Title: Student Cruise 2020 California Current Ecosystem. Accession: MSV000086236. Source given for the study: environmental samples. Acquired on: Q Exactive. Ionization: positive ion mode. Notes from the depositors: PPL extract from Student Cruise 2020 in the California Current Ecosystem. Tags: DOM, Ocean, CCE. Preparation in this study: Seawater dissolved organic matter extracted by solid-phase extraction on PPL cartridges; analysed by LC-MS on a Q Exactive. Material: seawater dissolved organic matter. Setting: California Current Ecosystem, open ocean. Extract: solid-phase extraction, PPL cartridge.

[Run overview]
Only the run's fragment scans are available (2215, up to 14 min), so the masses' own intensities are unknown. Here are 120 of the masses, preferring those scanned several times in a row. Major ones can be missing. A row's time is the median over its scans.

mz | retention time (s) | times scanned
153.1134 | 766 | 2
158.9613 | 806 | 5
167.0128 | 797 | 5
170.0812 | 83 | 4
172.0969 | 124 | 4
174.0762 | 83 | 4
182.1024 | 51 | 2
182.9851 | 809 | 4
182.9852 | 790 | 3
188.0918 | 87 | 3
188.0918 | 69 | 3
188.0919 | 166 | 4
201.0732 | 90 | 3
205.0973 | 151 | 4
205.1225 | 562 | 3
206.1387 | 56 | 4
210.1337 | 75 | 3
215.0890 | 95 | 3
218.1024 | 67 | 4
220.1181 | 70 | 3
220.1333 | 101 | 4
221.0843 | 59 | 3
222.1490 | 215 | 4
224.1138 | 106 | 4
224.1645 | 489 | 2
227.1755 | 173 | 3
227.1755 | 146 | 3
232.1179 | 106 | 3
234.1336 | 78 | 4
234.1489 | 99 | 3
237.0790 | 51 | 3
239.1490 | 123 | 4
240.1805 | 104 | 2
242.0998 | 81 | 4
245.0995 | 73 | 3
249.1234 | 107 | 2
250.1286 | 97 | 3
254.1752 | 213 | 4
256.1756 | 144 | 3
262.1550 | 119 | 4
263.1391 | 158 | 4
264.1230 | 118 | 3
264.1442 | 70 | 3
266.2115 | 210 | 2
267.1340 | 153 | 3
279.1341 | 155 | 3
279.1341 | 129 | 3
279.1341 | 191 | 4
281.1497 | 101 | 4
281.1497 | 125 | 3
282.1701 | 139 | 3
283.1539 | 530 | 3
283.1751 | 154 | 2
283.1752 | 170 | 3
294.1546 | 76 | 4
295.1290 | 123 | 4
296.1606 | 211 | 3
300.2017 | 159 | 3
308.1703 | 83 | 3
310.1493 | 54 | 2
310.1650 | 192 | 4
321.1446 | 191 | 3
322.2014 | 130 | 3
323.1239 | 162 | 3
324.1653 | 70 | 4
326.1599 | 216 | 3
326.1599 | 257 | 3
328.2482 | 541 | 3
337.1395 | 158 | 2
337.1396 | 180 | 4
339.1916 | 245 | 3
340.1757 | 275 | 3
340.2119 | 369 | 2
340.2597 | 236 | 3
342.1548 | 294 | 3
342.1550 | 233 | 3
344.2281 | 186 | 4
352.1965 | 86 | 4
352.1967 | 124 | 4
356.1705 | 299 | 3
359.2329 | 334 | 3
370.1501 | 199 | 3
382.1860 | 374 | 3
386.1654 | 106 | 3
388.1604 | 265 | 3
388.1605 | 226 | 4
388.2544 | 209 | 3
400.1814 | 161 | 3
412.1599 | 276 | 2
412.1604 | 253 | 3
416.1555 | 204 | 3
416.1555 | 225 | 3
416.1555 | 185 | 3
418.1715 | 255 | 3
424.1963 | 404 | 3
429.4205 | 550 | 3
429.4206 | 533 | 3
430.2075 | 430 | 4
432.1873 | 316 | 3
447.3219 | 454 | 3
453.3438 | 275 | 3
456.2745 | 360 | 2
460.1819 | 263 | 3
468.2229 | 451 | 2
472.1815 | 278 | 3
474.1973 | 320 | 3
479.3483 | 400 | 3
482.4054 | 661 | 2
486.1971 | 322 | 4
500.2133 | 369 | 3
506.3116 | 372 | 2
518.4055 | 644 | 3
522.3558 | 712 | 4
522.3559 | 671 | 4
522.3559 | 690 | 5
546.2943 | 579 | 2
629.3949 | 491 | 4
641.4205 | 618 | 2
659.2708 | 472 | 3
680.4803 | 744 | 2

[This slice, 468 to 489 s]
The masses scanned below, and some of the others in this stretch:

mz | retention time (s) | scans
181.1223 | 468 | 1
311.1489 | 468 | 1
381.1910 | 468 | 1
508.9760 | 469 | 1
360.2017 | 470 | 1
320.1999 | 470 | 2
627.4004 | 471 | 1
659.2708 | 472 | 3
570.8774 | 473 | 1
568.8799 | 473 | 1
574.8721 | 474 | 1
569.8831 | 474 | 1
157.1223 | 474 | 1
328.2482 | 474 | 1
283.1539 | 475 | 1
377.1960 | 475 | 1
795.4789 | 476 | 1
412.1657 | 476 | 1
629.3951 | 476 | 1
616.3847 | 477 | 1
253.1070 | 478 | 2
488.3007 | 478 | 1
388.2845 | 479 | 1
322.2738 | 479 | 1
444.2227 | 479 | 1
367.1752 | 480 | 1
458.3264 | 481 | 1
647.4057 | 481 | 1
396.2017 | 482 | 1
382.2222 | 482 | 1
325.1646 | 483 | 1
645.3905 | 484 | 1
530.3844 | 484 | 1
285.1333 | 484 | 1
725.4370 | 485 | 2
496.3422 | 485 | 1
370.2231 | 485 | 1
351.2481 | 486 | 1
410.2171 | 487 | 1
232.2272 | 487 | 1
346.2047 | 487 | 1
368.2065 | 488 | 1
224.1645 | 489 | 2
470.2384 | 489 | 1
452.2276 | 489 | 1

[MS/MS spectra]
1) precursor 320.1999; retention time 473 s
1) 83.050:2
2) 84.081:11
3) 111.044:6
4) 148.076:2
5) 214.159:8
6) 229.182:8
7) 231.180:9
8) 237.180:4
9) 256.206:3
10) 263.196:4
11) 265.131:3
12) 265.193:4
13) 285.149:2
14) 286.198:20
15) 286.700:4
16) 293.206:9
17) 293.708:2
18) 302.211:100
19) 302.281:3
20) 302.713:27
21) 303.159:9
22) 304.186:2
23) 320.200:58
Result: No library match. Formula: undetermined. Fragments with one fitting formula: 111.044 C6H7O2+, 84.081 C5H10N+.

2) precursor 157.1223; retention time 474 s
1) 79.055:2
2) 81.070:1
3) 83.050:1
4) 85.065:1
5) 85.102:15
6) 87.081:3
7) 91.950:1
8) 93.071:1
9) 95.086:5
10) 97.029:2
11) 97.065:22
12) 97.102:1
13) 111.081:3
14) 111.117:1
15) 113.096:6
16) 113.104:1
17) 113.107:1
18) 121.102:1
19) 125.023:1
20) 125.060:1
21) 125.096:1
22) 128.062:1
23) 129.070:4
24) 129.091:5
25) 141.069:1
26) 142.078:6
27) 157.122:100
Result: The ion is C9H17O2+.
Peaks:
  79.055: C6H7+
  83.050: C5H7O+ (loss of C4H10O)
  85.065: C5H9O+ (loss of C4H8O)
  85.102: C6H13+ (loss of C3H4O2)
  87.081: C5H11O+ (loss of C4H6O)
  93.071: C7H9+
  95.086: C7H11+ (loss of C2H6O2)
  97.065: C6H9O+ (loss of C3H8O)
  111.081: C7H11O+ (loss of C2H6O)
  111.117: C8H15+ (loss of CH2O2)
  113.096: C7H13O+ (loss of C2H4O)
  121.102: C9H13+ (loss of 2 H2O)
  125.096: C8H13O+ (loss of CH4O)
  129.091: C7H13O2+ (loss of C2H4)
  157.122: precursor

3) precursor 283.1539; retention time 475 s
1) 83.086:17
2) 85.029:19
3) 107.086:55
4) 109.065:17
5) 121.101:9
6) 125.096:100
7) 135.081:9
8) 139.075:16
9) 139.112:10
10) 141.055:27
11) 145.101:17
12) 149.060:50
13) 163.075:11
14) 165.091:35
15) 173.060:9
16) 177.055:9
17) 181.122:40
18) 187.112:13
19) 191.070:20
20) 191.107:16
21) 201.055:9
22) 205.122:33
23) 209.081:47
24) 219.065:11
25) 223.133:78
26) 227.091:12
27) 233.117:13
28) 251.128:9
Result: Ion C15H23O5+, likely [M+H]+ of C15H22O5; structure open.
Peaks:
  83.086: C6H11+
  85.029: C4H5O2+
  107.086: C8H11+
  109.065: C7H9O+
  121.101: C9H13+
  125.096: C8H13O+
  135.081: C9H11O+
  139.075: C8H11O2+
  139.112: C9H15O+
  141.055: C7H9O3+
  145.101: C11H13+
  149.060: C9H9O2+
  163.075: C10H11O2+
  165.091: C10H13O2+
  181.122: C11H17O2+
  187.112: C13H15O+
  191.107: C12H15O2+ (loss of C3H8O3)
  205.122: C13H17O2+ (loss of C2H6O3)
  209.081: C11H13O4+ (loss of C4H10O)
  223.133: C13H19O3+ (loss of C2H4O2)
  227.091: C11H15O5+ (loss of C4H8)
  233.117: C14H17O3+
  251.128: C14H19O4+ (loss of CH4O)

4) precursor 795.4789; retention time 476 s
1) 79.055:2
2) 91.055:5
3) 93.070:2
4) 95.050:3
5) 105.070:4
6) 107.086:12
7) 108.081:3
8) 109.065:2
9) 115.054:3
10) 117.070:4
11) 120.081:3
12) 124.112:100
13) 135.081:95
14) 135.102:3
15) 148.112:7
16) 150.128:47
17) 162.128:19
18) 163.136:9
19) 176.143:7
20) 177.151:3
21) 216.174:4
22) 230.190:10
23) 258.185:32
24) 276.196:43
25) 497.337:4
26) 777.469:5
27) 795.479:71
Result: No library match. Formula: undetermined. Fragments with one fitting formula: 150.128 C10H16N+, 135.081 C9H11O+, 124.112 C8H14N+, 107.086 C8H11+, 91.055 C7H7+.

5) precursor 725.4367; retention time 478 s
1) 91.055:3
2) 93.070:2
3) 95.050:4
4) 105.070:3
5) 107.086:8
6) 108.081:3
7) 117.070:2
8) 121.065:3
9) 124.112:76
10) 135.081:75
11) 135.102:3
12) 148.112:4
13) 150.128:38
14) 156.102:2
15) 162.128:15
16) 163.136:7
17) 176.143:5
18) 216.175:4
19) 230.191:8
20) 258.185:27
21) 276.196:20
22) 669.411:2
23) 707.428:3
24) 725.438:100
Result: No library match. Formula: undetermined. Fragments with one fitting formula: 162.128 C11H16N+, 150.128 C10H16N+, 148.112 C10H14N+, 135.081 C9H11O+, 124.112 C8H14N+, 107.086 C8H11+.

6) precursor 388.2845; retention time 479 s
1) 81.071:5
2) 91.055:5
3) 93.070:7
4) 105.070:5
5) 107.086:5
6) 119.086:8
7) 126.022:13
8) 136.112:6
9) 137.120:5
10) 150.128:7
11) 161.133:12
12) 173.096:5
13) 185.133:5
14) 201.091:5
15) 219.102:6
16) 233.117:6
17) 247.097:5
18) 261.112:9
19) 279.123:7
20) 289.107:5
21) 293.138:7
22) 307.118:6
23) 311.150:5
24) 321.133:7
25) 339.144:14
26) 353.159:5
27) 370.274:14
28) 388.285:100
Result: Ion C24H38NO3+, likely [M+H]+ of C24H37NO3; structure open.
Peaks:
  81.071: C6H9+
  91.055: C7H7+
  93.070: C7H9+
  105.070: C8H9+
  107.086: C8H11+
  119.086: C9H11+
  136.112: C9H14N+
  150.128: C10H16N+
  161.133: C12H17+
  173.096: C12H13O+
  185.133: C14H17+
  201.091: C13H13O2+
  219.102: C13H15O3+
  233.117: C14H17O3+
  370.274: C24H36NO2+ (loss of H2O)
  388.285: precursor

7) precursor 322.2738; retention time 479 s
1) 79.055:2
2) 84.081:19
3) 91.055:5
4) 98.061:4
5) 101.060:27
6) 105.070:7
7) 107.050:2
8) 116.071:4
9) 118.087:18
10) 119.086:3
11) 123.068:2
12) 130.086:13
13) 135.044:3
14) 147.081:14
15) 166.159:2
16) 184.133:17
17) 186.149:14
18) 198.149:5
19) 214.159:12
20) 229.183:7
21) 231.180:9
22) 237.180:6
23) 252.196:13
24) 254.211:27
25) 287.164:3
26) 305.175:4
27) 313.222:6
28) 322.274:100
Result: Best ion formula, uncertain: C20H36NO2+.
Peaks:
  79.055: C6H7+
  84.081: C5H10N+
  91.055: C7H7+
  98.061: C5H8NO+
  101.060: C5H9O2+
  105.070: C8H9+
  107.050: C7H7O+
  116.071: C5H10NO2+
  118.087: C5H12NO2+
  119.086: C9H11+
  130.086: C6H12NO2+
  135.044: C8H7O2+
  147.081: C10H11O+
  166.159: C11H20N+
  184.133: C10H18NO2+
  186.149: C10H20NO2+
  198.149: C11H20NO2+
  252.196: C15H26NO2+ (loss of C5H10)
  254.211: C15H28NO2+ (loss of C5H8)
  322.274: precursor

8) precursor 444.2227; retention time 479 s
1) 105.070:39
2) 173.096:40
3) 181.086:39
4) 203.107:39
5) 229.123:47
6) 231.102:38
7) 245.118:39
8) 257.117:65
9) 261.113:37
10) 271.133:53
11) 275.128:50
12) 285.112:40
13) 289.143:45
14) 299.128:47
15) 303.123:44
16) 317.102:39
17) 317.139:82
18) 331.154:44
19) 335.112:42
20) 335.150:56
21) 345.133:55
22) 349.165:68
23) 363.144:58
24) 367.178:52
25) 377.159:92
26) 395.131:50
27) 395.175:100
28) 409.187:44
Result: The ion is C21H34NO9+.
Peaks:
  105.070: C8H9+
  173.096: C12H13O+
  181.086: C10H13O3+
  203.107: C13H15O2+
  229.123: C15H17O2+
  231.102: C14H15O3+
  299.128: C18H19O4+
  317.139: C18H21O5+
  335.150: C18H23O6+
  345.133: C19H21O6+
  349.165: C19H25O6+
  363.144: C19H23O7+
  367.178: C19H27O7+ (loss of C2H7NO2)
  409.187: C21H29O8+ (loss of H2O + NH3)

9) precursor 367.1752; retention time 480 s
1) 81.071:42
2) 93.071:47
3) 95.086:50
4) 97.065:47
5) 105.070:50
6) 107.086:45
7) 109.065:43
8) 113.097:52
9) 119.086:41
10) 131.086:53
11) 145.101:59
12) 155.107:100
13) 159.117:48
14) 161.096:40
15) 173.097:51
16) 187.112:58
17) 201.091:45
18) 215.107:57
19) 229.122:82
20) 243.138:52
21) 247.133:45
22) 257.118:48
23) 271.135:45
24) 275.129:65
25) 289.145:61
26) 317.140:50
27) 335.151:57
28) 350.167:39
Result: The ion is C19H27O7+.
Peaks:
  81.071: C6H9+
  93.071: C7H9+
  95.086: C7H11+
  97.065: C6H9O+
  105.070: C8H9+
  107.086: C8H11+
  109.065: C7H9O+
  113.097: C7H13O+
  119.086: C9H11+
  131.086: C10H11+
  145.101: C11H13+
  155.107: C9H15O2+
  159.117: C12H15+
  161.096: C11H13O+
  173.097: C12H13O+
  187.112: C13H15O+
  201.091: C13H13O2+
  215.107: C14H15O2+
  243.138: C16H19O2+
  247.133: C15H19O3+
  257.118: C16H17O3+
  271.135: C17H19O3+
  275.129: C16H19O4+ (loss of C3H8O3)
  289.145: C17H21O4+ (loss of C2H6O3)
  317.140: C18H21O5+
  335.151: C18H23O6+ (loss of CH4O)

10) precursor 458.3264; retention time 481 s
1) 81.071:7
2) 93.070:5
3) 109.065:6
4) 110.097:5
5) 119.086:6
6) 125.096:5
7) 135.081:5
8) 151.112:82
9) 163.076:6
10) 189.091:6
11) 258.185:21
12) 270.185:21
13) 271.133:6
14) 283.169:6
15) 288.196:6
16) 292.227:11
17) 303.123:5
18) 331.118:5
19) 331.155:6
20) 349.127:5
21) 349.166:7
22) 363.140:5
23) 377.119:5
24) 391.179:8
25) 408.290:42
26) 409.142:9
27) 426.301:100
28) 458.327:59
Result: The ion is C28H44NO4+.
Peaks:
  81.071: C6H9+
  93.070: C7H9+
  109.065: C7H9O+
  110.097: C7H12N+
  119.086: C9H11+
  125.096: C8H13O+
  135.081: C9H11O+
  151.112: C10H15O+
  163.076: C10H11O2+
  189.091: C12H13O2+
  258.185: C17H24NO+
  270.185: C18H24NO+
  271.133: C17H19O3+
  288.196: C18H26NO2+
  292.227: C18H30NO2+
  408.290: C27H38NO2+
  426.301: C27H40NO3+ (loss of CH4O)
  458.327: precursor

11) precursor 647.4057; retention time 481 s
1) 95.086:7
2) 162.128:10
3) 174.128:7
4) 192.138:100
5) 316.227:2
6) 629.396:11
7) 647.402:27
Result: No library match. Formula candidates: C39H55N2O6+, score 0.80. Assuming C39H55N2O6+: fragment formulas: 629.396 C39H53N2O5+, 192.138 C12H18NO+, 174.128 C12H16N+, 162.128 C11H16N+, 95.086 C7H11+. Precursor loses H2O to 629.396.

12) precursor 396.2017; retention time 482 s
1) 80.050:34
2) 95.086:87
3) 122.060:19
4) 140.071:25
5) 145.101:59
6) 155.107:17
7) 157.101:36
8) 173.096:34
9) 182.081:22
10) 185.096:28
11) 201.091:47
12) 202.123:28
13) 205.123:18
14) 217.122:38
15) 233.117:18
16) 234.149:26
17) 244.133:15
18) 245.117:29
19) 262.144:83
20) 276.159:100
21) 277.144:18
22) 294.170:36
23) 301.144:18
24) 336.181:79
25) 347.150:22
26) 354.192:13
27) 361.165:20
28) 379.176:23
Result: The ion is C20H30NO7+. Likely class: Carboxylic acids and derivatives.
Peaks:
  80.050: C5H6N+
  95.086: C7H11+
  122.060: C7H8NO+
  140.071: C7H10NO2+
  145.101: C11H13+
  155.107: C9H15O2+
  157.101: C12H13+
  173.096: C12H13O+
  182.081: C9H12NO3+
  185.096: C13H13O+
  201.091: C13H13O2+
  202.123: C13H16NO+
  205.123: C13H17O2+
  217.122: C14H17O2+
  233.117: C14H17O3+
  234.149: C14H20NO2+
  245.117: C15H17O3+
  262.144: C15H20NO3+
  277.144: C16H21O4+
  301.144: C18H21O4+
  336.181: C18H26NO5+ (loss of C2H4O2)
  347.150: C19H23O6+
  354.192: C18H28NO6+ (loss of C2H2O)
  361.165: C20H25O6+ (loss of H2O + NH3)
  379.176: C20H27O7+ (loss of NH3)

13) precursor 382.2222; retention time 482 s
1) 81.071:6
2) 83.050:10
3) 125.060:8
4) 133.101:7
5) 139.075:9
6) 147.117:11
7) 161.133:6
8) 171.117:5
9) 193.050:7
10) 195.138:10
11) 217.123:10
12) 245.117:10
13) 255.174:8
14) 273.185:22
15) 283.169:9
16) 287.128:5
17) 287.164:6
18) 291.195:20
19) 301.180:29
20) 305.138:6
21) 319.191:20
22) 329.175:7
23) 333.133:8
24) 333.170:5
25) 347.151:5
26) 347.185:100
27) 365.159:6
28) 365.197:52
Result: Ion C20H32NO6+, likely [M+NH4]+ of C20H28O6; structure open.
Peaks:
  81.071: C6H9+
  83.050: C5H7O+
  125.060: C7H9O2+
  133.101: C10H13+
  139.075: C8H11O2+
  147.117: C11H15+
  161.133: C12H17+
  171.117: C13H15+
  193.050: C10H9O4+
  195.138: C12H19O2+
  217.123: C14H17O2+
  255.174: C18H23O+
  287.164: C18H23O3+
  319.191: C19H27O4+ (loss of CH5NO2)
  333.170: C19H25O5+
  347.185: C20H27O5+ (loss of H2O + NH3)
  365.197: C20H29O6+ (loss of NH3)

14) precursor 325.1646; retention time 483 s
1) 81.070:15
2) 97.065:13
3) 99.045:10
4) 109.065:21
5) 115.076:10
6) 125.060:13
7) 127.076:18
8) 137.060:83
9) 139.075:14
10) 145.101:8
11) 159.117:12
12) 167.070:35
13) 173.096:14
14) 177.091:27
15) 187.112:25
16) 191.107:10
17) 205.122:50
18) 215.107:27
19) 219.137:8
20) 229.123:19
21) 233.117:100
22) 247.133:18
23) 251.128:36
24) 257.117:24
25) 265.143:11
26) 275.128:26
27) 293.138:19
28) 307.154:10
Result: Ion C17H25O6+, likely [M+H]+ of C17H24O6; structure open.
Peaks:
  81.070: C6H9+
  97.065: C6H9O+
  99.045: C5H7O2+
  109.065: C7H9O+
  115.076: C6H11O2+
  125.060: C7H9O2+
  127.076: C7H11O2+
  137.060: C8H9O2+
  139.075: C8H11O2+
  145.101: C11H13+
  159.117: C12H15+
  167.070: C9H11O3+
  173.096: C12H13O+
  177.091: C11H13O2+
  187.112: C13H15O+
  191.107: C12H15O2+
  205.122: C13H17O2+
  215.107: C14H15O2+
  229.123: C15H17O2+
  233.117: C14H17O3+ (loss of C3H8O3)
  247.133: C15H19O3+ (loss of C2H6O3)
  251.128: C14H19O4+ (loss of C3H6O2)
  257.117: C16H17O3+
  275.128: C16H19O4+
  307.154: C17H23O5+ (loss of H2O)

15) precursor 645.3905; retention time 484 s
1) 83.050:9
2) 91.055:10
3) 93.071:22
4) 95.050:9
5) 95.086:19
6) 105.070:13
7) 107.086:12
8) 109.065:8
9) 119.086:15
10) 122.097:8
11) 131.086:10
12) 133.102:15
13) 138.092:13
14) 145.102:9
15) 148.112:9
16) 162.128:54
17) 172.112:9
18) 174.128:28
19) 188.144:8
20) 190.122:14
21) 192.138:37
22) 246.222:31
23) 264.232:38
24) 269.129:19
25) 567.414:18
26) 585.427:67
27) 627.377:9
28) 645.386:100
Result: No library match. Formula: undetermined. Fragments with one fitting formula: 174.128 C12H16N+, 172.112 C12H14N+, 162.128 C11H16N+, 148.112 C10H14N+, 145.102 C11H13+, 138.092 C8H12NO+, 133.102 C10H13+, 131.086 C10H11+, 122.097 C8H12N+, 119.086 C9H11+, 109.065 C7H9O+, 107.086 C8H11+, 105.070 C8H9+, 95.086 C7H11+, 95.050 C6H7O+, 93.071 C7H9+, 91.055 C7H7+, 83.050 C5H7O+. Often a marker: 91.055 (benzyl or tropylium); isomers are possible.

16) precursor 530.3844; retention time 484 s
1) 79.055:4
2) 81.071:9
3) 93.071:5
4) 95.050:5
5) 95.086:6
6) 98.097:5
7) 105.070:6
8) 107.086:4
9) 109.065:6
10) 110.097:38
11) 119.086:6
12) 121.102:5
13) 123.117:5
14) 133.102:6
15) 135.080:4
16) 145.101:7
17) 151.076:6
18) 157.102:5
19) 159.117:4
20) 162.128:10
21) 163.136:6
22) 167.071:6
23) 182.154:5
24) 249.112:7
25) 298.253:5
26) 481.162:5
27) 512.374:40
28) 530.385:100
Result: The ion is C32H52NO5+.
Peaks:
  79.055: C6H7+
  81.071: C6H9+
  93.071: C7H9+
  95.050: C6H7O+
  95.086: C7H11+
  98.097: C6H12N+
  105.070: C8H9+
  107.086: C8H11+
  109.065: C7H9O+
  110.097: C7H12N+
  119.086: C9H11+
  121.102: C9H13+
  123.117: C9H15+
  133.102: C10H13+
  135.080: C9H11O+
  145.101: C11H13+
  151.076: C9H11O2+
  157.102: C12H13+
  159.117: C12H15+
  162.128: C11H16N+
  163.136: C11H17N+•
  167.071: C9H11O3+
  182.154: C11H20NO+
  298.253: C21H32N+
  512.374: C32H50NO4+ (loss of H2O)
  530.385: precursor

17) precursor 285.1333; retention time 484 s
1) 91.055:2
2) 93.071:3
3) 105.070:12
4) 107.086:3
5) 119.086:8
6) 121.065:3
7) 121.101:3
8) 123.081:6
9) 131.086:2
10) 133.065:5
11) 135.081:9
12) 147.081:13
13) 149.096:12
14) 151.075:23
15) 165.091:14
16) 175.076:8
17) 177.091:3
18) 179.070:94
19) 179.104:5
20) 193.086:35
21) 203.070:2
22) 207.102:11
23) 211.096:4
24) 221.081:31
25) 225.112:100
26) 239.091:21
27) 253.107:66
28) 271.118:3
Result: Ion C14H21O6+, likely [M+H]+ of C14H20O6; structure open.
Peaks:
  105.070: C8H9+
  119.086: C9H11+
  123.081: C8H11O+
  133.065: C9H9O+
  135.081: C9H11O+
  147.081: C10H11O+
  149.096: C10H13O+
  151.075: C9H11O2+
  165.091: C10H13O2+
  175.076: C11H11O2+
  179.070: C10H11O3+
  193.086: C11H13O3+ (loss of C3H8O3)
  207.102: C12H15O3+ (loss of C2H6O3)
  221.081: C12H13O4+
  225.112: C12H17O4+ (loss of C2H4O2)
  239.091: C12H15O5+ (loss of C2H6O)
  253.107: C13H17O5+ (loss of CH4O)

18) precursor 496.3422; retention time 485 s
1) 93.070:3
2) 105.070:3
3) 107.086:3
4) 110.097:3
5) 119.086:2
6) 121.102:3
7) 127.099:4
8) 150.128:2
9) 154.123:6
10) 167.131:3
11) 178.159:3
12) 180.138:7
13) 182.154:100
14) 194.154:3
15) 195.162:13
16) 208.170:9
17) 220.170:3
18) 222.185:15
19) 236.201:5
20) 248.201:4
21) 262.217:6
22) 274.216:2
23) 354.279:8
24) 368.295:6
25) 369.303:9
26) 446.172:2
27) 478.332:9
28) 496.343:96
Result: The ion is C31H46NO4+.
Peaks:
  154.123: C9H16NO+
  180.138: C11H18NO+
  182.154: C11H20NO+
  208.170: C13H22NO+
  222.185: C14H24NO+
  236.201: C15H26NO+
  262.217: C17H28NO+
  354.279: C24H36NO+
  478.332: C31H44NO3+ (loss of H2O)
  496.343: precursor

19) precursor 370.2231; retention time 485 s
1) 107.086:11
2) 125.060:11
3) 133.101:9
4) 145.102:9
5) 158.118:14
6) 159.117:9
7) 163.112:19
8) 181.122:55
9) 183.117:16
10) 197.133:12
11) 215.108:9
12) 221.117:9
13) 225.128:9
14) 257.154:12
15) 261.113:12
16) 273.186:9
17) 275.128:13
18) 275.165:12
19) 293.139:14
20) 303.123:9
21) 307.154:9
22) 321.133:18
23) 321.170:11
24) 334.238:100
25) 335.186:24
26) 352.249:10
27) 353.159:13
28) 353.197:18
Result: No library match. Formula: undetermined. Precursor loses NH3 to 353.197. Fragments with one fitting formula: 163.112 C11H15O+, 159.117 C12H15+, 158.118 C8H16NO2+, 145.102 C11H13+, 133.101 C10H13+, 125.060 C7H9O2+, 107.086 C8H11+.

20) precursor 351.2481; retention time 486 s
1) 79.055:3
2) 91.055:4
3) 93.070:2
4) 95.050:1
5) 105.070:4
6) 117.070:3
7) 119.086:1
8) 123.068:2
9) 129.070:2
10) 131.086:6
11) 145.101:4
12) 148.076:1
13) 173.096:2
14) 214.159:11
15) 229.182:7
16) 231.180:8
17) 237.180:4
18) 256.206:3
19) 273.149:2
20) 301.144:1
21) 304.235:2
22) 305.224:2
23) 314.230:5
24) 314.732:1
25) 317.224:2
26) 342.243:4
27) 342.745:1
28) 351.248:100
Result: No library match. Formula: undetermined. Fragments with one fitting formula: 148.076 C9H10NO+, 145.101 C11H13+, 131.086 C10H11+, 129.070 C10H9+, 119.086 C9H11+, 117.070 C9H9+, 105.070 C8H9+, 95.050 C6H7O+, 93.070 C7H9+, 91.055 C7H7+, 79.055 C6H7+. Often a marker: 91.055 (benzyl or tropylium); isomers are possible.

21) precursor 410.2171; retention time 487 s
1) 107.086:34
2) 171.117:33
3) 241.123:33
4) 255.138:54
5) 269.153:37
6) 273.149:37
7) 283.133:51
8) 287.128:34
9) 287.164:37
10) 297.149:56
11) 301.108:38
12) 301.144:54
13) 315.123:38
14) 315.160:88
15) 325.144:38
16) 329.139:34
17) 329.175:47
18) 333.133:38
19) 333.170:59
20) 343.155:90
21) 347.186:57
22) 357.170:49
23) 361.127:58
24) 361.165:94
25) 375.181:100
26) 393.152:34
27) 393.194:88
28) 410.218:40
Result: Ion C21H32NO7+, likely [M+NH4]+ of C21H28O7; structure open.
Peaks:
  107.086: C8H11+
  171.117: C13H15+
  273.149: C17H21O3+
  283.133: C18H19O3+
  287.164: C18H23O3+
  297.149: C19H21O3+
  301.144: C18H21O4+
  315.160: C19H23O4+
  325.144: C20H21O4+
  329.139: C19H21O5+
  329.175: C20H25O4+
  333.170: C19H25O5+ (loss of C2H7NO2)
  343.155: C20H23O5+
  347.186: C20H27O5+ (loss of CH5NO2)
  357.170: C21H25O5+ (loss of 2 H2O + NH3)
  361.165: C20H25O6+
  375.181: C21H27O6+ (loss of H2O + NH3)
  410.218: precursor

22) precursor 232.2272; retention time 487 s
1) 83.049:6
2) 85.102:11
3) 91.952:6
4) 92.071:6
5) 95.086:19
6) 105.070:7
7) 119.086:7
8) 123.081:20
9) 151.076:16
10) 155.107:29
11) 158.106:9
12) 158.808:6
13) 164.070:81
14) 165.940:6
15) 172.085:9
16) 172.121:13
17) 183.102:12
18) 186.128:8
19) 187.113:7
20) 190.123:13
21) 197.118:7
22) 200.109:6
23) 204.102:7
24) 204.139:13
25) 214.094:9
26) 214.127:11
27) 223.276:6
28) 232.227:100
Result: Best ion formula, uncertain: C13H30NO2+. This scan alone may not settle the call.

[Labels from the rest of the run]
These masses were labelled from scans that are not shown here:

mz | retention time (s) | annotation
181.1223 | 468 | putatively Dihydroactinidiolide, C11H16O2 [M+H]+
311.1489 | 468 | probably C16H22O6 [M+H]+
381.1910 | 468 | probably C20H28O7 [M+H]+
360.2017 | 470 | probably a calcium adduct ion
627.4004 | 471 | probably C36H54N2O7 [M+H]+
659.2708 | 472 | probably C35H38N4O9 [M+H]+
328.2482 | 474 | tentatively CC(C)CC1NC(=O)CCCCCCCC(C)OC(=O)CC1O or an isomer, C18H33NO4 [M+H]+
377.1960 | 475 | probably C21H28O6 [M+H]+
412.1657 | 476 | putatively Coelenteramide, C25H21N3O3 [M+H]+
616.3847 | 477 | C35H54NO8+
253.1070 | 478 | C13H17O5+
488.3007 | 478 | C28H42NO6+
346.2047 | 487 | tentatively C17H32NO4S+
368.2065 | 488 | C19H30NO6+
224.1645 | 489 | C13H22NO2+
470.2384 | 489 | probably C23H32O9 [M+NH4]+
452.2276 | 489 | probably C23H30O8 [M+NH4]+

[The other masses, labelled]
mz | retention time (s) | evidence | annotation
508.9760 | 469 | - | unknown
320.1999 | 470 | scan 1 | unknown
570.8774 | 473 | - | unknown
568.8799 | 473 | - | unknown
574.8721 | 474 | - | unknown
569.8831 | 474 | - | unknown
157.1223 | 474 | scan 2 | C9H17O2+
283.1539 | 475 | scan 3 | probably C15H22O5 [M+H]+
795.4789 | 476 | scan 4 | unknown
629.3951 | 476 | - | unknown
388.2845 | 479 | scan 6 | probably C24H37NO3 [M+H]+
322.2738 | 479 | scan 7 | tentatively C20H36NO2+
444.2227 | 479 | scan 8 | C21H34NO9+
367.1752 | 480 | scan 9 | C19H27O7+
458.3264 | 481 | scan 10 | C28H44NO4+
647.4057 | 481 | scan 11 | unknown
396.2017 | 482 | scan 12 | C20H30NO7+
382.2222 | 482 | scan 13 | probably C20H28O6 [M+NH4]+
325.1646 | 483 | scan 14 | probably C17H24O6 [M+H]+
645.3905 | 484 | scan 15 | unknown
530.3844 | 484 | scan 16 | C32H52NO5+
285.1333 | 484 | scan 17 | probably C14H20O6 [M+H]+
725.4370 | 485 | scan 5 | unknown
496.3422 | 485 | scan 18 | C31H46NO4+
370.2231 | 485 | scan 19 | unknown
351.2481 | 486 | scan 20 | unknown
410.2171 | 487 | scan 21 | probably C21H28O7 [M+NH4]+
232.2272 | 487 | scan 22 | tentatively C13H30NO2+